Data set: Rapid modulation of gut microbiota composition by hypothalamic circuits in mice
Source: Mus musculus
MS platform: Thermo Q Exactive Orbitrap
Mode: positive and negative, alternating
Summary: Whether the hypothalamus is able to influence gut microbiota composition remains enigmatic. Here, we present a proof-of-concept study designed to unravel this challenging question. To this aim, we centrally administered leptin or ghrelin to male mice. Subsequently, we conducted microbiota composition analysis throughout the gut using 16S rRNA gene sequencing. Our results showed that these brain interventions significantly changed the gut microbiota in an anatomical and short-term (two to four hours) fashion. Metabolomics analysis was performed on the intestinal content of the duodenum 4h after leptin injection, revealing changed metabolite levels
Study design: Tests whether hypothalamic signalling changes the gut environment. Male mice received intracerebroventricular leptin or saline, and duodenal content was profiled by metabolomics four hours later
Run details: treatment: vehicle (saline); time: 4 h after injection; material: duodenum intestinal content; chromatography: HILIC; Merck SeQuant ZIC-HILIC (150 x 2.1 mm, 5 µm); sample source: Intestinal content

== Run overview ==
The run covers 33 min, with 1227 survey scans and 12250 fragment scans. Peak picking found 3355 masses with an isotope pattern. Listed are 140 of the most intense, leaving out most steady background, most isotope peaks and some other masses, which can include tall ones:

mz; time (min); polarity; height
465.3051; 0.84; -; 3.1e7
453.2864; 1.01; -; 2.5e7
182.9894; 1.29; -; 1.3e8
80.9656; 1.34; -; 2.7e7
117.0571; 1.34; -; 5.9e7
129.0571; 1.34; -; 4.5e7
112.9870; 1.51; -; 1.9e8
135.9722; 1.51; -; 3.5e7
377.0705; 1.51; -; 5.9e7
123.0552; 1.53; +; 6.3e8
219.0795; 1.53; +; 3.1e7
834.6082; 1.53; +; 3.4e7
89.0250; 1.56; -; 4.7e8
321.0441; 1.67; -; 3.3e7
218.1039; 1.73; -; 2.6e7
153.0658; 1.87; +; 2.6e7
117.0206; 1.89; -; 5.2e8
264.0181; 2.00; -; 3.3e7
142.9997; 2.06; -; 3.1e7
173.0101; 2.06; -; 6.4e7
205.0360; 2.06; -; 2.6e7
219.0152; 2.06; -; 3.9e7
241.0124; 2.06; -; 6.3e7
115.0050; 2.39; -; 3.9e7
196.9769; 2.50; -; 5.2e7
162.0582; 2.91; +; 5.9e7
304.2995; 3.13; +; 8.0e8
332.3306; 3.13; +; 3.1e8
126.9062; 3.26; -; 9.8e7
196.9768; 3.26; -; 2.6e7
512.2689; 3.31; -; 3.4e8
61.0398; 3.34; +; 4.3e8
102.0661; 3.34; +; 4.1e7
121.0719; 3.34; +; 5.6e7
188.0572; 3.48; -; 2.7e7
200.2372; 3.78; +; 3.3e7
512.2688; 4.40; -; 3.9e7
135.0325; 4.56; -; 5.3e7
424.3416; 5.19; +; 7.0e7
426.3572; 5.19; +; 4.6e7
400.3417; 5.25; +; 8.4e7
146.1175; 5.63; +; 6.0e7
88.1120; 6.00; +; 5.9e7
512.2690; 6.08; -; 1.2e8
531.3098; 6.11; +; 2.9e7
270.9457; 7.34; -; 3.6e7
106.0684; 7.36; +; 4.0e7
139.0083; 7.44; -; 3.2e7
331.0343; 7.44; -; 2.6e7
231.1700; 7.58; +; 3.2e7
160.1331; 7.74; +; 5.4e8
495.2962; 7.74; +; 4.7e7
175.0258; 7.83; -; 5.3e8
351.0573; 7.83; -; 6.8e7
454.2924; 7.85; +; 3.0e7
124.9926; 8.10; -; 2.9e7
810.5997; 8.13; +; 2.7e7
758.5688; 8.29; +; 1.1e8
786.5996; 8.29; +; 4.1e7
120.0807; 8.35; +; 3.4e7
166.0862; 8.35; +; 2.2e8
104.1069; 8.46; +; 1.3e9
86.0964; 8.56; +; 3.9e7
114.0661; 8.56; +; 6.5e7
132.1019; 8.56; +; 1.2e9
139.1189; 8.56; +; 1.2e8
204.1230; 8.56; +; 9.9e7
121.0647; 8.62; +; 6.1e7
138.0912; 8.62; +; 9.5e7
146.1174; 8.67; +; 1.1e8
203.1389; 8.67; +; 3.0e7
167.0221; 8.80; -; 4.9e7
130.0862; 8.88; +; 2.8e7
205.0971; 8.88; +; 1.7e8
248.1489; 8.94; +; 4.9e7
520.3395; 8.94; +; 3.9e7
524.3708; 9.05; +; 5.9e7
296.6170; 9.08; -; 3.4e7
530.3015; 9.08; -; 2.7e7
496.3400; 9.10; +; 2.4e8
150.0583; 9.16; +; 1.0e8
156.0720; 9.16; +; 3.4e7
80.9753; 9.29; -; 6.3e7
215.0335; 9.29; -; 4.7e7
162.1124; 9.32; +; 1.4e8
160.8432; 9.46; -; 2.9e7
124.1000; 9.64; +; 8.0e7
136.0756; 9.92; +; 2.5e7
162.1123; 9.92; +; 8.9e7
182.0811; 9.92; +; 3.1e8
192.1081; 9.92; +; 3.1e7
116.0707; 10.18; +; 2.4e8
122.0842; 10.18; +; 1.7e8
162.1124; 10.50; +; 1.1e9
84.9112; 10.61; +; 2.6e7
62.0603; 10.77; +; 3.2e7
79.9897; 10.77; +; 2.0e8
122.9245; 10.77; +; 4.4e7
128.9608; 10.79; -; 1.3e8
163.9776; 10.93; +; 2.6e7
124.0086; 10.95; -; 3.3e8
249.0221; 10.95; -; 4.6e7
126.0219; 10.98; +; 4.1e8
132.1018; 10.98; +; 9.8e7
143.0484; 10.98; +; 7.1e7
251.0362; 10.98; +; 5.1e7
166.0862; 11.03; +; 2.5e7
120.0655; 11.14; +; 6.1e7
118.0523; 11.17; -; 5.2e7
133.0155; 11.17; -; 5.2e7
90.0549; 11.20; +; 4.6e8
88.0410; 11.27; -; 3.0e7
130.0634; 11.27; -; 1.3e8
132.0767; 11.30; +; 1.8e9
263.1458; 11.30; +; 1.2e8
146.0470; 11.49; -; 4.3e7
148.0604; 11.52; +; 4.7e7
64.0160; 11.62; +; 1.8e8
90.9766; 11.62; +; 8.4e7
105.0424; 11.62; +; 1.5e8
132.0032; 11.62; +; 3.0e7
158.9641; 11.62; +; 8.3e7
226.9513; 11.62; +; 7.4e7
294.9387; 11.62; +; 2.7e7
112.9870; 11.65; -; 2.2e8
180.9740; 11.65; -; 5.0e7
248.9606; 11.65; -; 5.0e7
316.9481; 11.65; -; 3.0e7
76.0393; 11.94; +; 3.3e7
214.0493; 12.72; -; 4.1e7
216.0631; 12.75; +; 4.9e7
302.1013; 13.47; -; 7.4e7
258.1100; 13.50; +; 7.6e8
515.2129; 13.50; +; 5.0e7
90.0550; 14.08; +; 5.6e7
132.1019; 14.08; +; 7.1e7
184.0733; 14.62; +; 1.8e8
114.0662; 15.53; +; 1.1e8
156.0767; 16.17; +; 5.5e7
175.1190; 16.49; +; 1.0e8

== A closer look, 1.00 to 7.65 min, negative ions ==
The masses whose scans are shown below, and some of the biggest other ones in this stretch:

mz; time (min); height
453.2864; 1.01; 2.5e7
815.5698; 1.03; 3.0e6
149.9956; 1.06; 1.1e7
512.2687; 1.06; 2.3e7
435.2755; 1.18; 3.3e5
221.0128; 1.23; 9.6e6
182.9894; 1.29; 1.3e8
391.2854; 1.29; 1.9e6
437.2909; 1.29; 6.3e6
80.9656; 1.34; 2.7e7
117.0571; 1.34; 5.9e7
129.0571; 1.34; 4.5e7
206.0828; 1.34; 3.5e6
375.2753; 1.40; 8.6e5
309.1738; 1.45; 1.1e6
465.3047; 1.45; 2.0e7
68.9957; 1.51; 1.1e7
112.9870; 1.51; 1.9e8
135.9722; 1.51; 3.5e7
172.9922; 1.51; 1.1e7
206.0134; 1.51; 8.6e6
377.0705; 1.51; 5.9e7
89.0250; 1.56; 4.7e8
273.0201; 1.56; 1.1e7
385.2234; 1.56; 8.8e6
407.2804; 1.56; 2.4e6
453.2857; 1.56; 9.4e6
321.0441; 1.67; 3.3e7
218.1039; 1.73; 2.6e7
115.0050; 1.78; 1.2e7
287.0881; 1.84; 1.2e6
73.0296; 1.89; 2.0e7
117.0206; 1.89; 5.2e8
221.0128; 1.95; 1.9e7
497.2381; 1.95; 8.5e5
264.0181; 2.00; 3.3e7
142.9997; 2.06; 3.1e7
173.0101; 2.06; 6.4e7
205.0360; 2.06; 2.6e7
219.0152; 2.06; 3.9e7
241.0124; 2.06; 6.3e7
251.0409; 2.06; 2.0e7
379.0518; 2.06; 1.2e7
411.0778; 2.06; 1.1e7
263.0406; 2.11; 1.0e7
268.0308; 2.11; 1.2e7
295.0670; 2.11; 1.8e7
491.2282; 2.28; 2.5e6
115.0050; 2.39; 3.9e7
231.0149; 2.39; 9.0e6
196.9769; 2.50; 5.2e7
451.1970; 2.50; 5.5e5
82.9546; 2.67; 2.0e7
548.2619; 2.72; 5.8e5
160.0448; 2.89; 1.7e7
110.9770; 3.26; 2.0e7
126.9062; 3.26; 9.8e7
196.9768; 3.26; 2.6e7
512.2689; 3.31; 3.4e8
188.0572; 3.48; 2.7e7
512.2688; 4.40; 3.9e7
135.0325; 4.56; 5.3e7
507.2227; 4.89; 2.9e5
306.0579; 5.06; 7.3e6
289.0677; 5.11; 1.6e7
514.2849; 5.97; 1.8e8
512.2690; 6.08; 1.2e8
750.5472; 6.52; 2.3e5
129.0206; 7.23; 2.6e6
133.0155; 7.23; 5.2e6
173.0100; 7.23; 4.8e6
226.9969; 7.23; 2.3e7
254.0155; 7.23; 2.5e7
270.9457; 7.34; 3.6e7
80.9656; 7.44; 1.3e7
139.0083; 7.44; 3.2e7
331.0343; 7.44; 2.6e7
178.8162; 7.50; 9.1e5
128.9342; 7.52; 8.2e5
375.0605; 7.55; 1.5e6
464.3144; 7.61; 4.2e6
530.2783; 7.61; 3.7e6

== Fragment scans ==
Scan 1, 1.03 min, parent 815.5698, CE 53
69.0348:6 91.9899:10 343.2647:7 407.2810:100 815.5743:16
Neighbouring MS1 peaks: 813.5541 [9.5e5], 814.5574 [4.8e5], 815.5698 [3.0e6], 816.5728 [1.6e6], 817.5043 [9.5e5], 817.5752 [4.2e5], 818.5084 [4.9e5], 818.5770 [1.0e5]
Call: Neutral formula C24H40O5 ([2M-H]-); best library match cholic acid, SMILES CC(CCC(=O)O)C1CCC2C3C(O)CC4CC(O)CCC4(C)C3CC(O)C12C. Belongs to Steroids and steroid derivatives.
Assigned peaks: 69.0348 = C4H5O-; 343.2647 = C23H35O2-; 407.2810 = C24H39O5-; 815.5743 = C48H79O10- precursor

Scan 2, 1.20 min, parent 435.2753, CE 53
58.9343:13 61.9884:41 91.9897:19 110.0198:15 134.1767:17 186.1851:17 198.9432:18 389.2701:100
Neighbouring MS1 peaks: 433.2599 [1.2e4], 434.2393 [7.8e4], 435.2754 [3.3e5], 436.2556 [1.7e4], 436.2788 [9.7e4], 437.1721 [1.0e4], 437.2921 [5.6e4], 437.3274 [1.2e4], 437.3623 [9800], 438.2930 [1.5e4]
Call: Tentative composition C25H39O6-. Some main peaks are unassigned, so the spectrum may be mixed.

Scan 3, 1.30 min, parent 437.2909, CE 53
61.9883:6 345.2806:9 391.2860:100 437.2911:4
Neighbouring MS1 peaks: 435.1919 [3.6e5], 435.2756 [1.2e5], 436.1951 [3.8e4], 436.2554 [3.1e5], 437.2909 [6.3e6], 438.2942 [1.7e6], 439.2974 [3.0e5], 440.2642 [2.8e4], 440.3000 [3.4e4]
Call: [M+HCOO]- of Deoxycholic acid (C24H40O4); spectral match. CC(CCC(=O)O)C1CCC2C3CCC4CC(O)CCC4(C)C3CC(O)C12C Alternative with the same formula: Isodeoxycholic acid (CC(CCC(=O)O)C1CCC2C3C(O)CC4CCCCC4(C)C3CC(O)C12C). (Lipids and lipid-like molecules > Steroids and steroid derivatives).
Assigned peaks: 345.2806 = C23H37O2-; 391.2860 = C24H39O4-; 437.2911 = C25H41O6- precursor

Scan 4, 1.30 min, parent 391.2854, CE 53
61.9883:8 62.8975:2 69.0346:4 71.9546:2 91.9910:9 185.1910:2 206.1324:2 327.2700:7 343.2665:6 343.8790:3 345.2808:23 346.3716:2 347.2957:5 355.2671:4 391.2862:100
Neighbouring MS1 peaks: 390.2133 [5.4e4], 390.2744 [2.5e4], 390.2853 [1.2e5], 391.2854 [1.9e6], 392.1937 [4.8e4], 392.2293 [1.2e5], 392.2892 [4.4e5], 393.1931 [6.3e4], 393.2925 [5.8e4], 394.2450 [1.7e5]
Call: Elutes with scan 3, and the two masses fit one molecule, C24H40O4, as [M+HCOO]- there and [M-H]- here. So this ion is probably C24H39O4-.
Assigned peaks: 69.0346 = C4H5O-; 185.1910 = C12H25O-; 327.2700 = C23H35O-; 345.2808 = C23H37O2-; 347.2957 = C23H39O2-; 391.2862 = C24H39O4- precursor

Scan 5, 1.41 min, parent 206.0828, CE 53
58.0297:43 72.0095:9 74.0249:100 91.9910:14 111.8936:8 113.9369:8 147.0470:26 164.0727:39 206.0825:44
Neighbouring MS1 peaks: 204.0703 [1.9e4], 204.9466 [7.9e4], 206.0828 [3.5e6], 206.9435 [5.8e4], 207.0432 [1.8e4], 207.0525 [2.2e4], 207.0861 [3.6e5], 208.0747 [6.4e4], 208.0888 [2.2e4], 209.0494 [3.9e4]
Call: Ion formula C11H12NO3-; adduct and structure open. Likely class: Carboxylic acids and derivatives.
Assigned peaks: 58.0297 = C2H4NO-; 72.0095 = C2H2NO2-; 74.0249 = C2H4NO2-; 164.0727 = C9H10NO2-; 206.0825 = C11H12NO3- precursor

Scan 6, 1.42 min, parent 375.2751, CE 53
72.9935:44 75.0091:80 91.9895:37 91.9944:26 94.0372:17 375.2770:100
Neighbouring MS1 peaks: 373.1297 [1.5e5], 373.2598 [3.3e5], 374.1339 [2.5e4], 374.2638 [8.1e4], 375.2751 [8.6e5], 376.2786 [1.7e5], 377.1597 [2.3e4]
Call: Ion formula C20H39O6-; adduct and structure open.
Assigned peaks: 72.9935 = C2HO3-; 75.0091 = C2H3O3-; 375.2770 = C20H39O6- precursor
Candidates for C20H40O6 [M-H]-, with the chance of each: O=C(O)C(O)C(O)C(O)CCCCCCCCCCCCCCCCO (in silico): 5%; O=C(O)C(O)C(O)CCCCCCCCCCC(O)CCCCCCO (in silico): 4%; CCCCCCCCCCCCCCCC(O)C(O)C(O)C(O)C(=O)O (in silico): 3%; something else: 88%

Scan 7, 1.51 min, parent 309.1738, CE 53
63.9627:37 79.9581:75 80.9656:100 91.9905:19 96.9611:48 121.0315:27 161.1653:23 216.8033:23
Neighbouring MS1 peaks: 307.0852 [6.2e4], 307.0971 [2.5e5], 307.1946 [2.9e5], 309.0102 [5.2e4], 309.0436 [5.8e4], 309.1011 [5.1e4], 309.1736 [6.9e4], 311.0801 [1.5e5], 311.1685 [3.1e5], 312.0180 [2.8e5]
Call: [M-H]- of C14H30O5S; probably C12-ae1s (tentative), CCCCCCCCCCCCOCCOS(=O)(=O)O or a near isomer. Likely class: Organic sulfuric acids and derivatives. A better scan would help confirm this. The spectrum may be mixed.
Assigned peaks: 80.9656 = HO3S-; 96.9611 = HO4S-

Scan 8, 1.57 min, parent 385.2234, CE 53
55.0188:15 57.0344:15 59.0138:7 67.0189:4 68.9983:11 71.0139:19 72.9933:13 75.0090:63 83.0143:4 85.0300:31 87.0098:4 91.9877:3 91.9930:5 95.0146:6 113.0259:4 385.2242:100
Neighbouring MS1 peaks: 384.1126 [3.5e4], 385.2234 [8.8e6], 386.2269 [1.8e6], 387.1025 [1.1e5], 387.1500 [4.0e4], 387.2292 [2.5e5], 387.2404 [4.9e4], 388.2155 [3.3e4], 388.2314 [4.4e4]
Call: Tentative composition C20H33O7-.
Assigned peaks: 55.0188 = C3H3O-; 57.0344 = C3H5O-; 59.0138 = C2H3O2-; 67.0189 = C4H3O-; 68.9983 = C3HO2-; 71.0139 = C3H3O2-; 72.9933 = C2HO3-; 75.0090 = C2H3O3-; 83.0143 = C4H3O2-; 85.0300 = C4H5O2-; 87.0098 = C3H3O3-; 95.0146 = C5H3O2-; 385.2242 = C20H33O7- precursor

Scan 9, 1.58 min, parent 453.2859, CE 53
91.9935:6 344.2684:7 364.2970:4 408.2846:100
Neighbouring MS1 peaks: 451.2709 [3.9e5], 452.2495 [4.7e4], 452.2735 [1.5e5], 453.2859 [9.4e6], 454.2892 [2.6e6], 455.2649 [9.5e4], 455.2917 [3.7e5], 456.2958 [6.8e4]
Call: Tentative composition C25H41O7-.

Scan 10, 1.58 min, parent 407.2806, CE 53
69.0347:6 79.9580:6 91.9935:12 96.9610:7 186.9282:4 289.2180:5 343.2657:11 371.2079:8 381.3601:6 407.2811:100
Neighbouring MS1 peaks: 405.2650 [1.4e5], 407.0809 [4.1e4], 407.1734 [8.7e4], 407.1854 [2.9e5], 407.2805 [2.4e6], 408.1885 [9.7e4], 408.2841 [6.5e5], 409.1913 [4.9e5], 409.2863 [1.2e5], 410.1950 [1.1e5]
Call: Tentative composition C24H39O5-.

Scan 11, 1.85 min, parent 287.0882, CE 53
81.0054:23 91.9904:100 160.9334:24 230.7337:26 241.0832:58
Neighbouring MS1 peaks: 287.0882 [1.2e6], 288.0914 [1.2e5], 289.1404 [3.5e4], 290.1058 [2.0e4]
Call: Tentative composition C11H15N2O7-.
Assigned peaks: 241.0832 = C10H13N2O5-

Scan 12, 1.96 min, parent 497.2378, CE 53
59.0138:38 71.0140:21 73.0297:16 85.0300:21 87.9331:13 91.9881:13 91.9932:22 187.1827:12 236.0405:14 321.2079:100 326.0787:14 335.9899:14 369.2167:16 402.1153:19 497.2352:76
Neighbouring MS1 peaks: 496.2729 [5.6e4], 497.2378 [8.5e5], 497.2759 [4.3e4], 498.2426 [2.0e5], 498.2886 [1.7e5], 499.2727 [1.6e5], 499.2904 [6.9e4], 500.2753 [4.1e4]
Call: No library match. Formula: undetermined. By mass alone: 85.0300 C4H5O2-, 73.0297 C3H5O2-, 71.0140 C3H3O2-, 59.0138 C2H3O2-.

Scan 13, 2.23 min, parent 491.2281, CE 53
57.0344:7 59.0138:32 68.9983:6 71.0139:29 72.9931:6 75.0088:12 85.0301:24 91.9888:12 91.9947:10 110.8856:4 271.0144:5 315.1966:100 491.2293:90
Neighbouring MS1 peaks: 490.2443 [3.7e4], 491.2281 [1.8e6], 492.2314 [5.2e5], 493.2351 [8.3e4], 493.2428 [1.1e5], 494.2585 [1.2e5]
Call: Ion C26H35O9-, likely [M-H]- of C26H36O9; structure open.
Assigned peaks: 57.0344 = C3H5O-; 59.0138 = C2H3O2-; 68.9983 = C3HO2-; 71.0139 = C3H3O2-; 72.9931 = C2HO3-; 75.0088 = C2H3O3-; 85.0301 = C4H5O2-; 315.1966 = C20H27O3-; 491.2293 = C26H35O9- precursor

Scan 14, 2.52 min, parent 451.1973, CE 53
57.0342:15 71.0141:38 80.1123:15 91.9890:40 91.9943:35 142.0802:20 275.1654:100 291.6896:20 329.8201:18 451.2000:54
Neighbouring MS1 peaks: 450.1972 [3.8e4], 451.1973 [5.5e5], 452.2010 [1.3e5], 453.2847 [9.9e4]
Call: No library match. Formula: undetermined. Mass differences fit C6H8O6 to 275.1654. By mass alone: 71.0141 C3H3O2-, 57.0342 C3H5O-.

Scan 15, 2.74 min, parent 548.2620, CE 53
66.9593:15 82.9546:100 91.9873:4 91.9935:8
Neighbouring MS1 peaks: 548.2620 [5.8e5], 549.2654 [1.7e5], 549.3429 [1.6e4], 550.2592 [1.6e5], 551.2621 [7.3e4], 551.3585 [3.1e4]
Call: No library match. Ranked ion formulas (unconfirmed): C26H43ClNO9- 0.09.

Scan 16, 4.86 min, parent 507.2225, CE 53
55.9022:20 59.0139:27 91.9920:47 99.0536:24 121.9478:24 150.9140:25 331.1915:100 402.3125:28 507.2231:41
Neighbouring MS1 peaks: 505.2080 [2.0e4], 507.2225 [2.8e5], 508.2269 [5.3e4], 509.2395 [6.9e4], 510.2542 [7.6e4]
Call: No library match. Formula: undetermined. Mass differences fit C6H8O6 to 331.1915. By mass alone: 59.0139 C2H3O2-.

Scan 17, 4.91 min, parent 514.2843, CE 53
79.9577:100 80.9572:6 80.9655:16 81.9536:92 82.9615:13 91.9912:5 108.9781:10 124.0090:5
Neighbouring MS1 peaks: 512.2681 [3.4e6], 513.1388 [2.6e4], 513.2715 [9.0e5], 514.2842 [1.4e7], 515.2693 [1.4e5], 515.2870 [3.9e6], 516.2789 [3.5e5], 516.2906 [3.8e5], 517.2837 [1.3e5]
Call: Ion C26H44NO7S-, likely [M-H]- of C26H45NO7S; structure open. Likely class: Steroids and steroid derivatives.
Assigned peaks: 80.9655 = HO3S-
Candidates for C26H45NO7S [M-H]-, with the chance of each: taurohyocholic acid, CC(CCC(=O)NCCS(=O)(=O)O)C1CCC2C3C(O)C(O)C4CC(O)CCC4(C)C3CCC12C: 7%; Taurocholic acid, CC(CCC(=O)NCCS(=O)(=O)O)C1CCC2C3C(O)CC4CC(O)CCC4(C)C3CC(O)C12C: 6%; CC(CCC(=O)NCCS(=O)(=O)O)C1CCC2C3(O)CCC4CC(O)CCC4(C)C3CC(O)C12C: 4%; something else: 83%

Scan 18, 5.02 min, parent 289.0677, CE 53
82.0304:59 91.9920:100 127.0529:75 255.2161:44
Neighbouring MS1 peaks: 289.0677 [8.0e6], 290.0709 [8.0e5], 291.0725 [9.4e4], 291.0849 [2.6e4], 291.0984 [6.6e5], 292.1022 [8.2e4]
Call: Tentative composition C10H13N2O8-. Some main peaks are unassigned, so the spectrum may be mixed.

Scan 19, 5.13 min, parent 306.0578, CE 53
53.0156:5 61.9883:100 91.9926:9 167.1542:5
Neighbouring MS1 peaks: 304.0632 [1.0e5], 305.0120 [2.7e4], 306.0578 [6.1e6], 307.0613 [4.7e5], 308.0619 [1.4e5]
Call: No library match. Ranked ion formulas (unconfirmed): C9H12N3O9- 0.44.

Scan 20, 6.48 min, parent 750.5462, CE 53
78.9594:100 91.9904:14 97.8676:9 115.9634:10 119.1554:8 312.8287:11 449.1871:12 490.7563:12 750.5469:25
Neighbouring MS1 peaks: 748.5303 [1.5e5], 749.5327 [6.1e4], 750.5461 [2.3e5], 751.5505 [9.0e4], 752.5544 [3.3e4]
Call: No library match. Ranked ion formulas (unconfirmed): C43H77NO7P- 0.15.

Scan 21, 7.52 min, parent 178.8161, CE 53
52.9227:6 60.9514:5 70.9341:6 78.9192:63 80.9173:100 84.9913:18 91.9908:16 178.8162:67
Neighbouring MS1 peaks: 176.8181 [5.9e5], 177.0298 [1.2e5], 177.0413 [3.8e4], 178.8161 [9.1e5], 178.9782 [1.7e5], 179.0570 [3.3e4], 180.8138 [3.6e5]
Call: Likely inorganic or metal-containing ion.

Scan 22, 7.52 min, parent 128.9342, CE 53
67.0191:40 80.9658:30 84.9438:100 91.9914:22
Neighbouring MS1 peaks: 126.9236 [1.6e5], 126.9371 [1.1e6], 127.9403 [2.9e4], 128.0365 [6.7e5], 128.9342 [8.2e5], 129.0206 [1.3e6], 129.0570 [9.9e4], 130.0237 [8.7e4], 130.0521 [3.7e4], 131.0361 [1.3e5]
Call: Likely inorganic or metal-containing ion. A better scan would help confirm this. The spectrum may be mixed.

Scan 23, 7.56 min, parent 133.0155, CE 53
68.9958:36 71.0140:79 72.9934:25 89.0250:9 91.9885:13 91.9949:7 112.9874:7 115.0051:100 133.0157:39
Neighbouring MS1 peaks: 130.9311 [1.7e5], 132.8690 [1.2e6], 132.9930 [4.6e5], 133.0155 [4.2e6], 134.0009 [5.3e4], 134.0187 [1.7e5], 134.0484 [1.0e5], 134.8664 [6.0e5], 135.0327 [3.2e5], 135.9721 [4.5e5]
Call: Tentative composition C5HN4O-. A better scan would help confirm this.

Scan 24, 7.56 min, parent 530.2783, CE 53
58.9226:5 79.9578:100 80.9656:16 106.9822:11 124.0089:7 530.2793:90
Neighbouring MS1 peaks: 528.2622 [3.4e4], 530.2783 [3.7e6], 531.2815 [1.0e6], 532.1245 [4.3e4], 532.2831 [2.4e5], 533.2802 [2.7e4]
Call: Ion C26H44NO8S-, likely [M-H]- of C26H45NO8S; structure open. Likely class: Steroids and steroid derivatives.
Assigned peaks: 80.9656 = HO3S-; 530.2793 = C26H44NO8S- precursor

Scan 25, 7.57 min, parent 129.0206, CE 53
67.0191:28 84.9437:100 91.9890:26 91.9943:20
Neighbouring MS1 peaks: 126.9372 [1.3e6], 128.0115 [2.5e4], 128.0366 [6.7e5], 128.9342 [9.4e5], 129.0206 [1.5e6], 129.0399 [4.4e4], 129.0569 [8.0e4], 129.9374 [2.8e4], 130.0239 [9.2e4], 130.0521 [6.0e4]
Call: Likely inorganic or metal-containing ion. A better scan would help confirm this.

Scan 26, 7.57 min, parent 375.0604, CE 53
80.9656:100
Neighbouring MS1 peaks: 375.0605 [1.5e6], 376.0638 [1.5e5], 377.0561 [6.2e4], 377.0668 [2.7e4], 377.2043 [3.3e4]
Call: Tentative composition C11H19O12S-. A better scan would help confirm this.
Assigned peaks: 80.9656 = HO3S-

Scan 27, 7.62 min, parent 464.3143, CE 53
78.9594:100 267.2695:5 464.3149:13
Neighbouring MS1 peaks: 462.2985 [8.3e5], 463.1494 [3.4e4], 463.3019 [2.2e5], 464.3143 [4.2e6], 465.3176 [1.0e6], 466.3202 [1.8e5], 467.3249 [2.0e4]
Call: Ion C23H47NO6P-, likely [M-H]- of C23H48NO6P; structure open.
Assigned peaks: 78.9594 = O3P-; 267.2695 = C18H35O-; 464.3149 = C23H47NO6P- precursor

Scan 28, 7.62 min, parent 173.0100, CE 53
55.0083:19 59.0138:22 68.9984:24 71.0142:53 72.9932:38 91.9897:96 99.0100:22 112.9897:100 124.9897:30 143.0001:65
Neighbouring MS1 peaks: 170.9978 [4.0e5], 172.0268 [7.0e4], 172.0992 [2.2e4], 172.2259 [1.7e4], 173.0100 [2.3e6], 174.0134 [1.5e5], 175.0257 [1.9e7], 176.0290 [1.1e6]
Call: Ion formula C6H5O6-; adduct and structure open.

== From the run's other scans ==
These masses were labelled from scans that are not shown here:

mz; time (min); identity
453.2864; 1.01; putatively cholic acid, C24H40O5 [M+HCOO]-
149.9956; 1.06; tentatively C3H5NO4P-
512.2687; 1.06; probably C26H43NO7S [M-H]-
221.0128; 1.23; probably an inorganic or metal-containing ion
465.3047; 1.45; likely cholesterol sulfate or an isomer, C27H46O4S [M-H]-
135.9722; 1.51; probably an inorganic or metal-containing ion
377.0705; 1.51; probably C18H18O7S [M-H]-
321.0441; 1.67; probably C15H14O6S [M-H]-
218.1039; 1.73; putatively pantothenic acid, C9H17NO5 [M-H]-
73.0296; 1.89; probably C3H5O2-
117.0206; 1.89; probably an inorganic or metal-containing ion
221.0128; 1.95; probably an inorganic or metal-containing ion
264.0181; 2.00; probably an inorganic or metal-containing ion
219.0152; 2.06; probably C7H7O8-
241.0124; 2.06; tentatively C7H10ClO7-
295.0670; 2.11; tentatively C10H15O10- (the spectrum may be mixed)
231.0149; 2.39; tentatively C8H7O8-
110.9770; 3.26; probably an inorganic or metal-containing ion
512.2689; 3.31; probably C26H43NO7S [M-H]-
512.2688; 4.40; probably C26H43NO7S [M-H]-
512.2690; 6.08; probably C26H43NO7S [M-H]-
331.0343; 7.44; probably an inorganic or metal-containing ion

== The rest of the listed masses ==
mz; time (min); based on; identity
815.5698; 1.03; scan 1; putatively cholic acid, C24H40O5 [2M-H]-
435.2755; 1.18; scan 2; tentatively C25H39O6- (the spectrum may be mixed)
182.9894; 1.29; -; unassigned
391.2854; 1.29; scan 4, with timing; probably [M-H]- of the molecule that gives 437.2909 (putatively Deoxycholic acid or an isomer)
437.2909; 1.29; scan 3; putatively Deoxycholic acid or an isomer, C24H40O4 [M+HCOO]-
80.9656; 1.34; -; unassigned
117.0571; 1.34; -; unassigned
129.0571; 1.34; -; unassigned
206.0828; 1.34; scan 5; C11H12NO3-
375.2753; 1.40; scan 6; C20H39O6-
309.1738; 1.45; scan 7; likely C12-ae1s (tentative) or an isomer, C14H30O5S [M-H]- (the spectrum may be mixed), usually a lab contaminant
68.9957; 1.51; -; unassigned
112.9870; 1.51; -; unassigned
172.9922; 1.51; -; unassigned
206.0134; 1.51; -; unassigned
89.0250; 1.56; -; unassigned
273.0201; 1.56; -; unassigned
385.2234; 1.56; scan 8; tentatively C20H33O7-
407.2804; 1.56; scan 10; tentatively C24H39O5-
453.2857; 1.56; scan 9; tentatively C25H41O7-
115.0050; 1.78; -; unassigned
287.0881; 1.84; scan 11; tentatively C11H15N2O7-
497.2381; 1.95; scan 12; unassigned
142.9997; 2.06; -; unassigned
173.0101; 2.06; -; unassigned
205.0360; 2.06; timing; probably [M-H]- of the molecule that gives 241.0124 (tentatively C7H10O7)
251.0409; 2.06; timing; probably [M+HCOO]- of the molecule that gives 241.0124 (tentatively C7H10O7)
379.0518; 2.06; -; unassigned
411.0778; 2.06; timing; probably [2M-H]- of the molecule that gives 241.0124 (tentatively C7H10O7)
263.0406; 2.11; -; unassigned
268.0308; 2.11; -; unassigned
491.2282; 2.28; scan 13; probably C26H36O9 [M-H]-
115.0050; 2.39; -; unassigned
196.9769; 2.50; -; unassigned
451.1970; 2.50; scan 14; unassigned
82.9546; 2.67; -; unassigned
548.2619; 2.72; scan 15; unassigned
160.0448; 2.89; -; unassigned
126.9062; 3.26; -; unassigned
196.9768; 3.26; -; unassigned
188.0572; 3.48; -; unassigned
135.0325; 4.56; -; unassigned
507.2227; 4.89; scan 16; unassigned
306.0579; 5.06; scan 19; unassigned
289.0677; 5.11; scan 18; tentatively C10H13N2O8- (the spectrum may be mixed)
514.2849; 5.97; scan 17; probably C26H45NO7S [M-H]-
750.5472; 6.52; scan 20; unassigned
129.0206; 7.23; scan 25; probably an inorganic or metal-containing ion
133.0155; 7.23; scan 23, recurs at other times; tentatively C5HN4O- (perhaps background, or a peak's tail)
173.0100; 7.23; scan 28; probably C6H5O6-
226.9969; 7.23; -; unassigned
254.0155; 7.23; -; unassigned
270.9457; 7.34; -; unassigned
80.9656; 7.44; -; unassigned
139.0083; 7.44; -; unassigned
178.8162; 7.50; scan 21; probably an inorganic or metal-containing ion
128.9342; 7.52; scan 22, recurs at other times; probably an inorganic or metal-containing ion (perhaps background, or a peak's tail)
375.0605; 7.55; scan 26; tentatively C11H19O12S-
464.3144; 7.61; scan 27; probably C23H48NO6P [M-H]-
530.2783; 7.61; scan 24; probably C26H45NO8S [M-H]-

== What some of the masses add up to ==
- At 1.29 min, 2 masses probably come from one molecule, putatively Deoxycholic acid or an isomer (C24H40O4): 437.2909 [M+HCOO]- and 391.2854 [M-H]-.
- At 2.06 min, 4 masses probably come from one molecule, C7H10O7: 241.0124 [M+Cl]-, 205.0360 [M-H]-, 251.0409 [M+HCOO]- and 411.0778 [2M-H]-.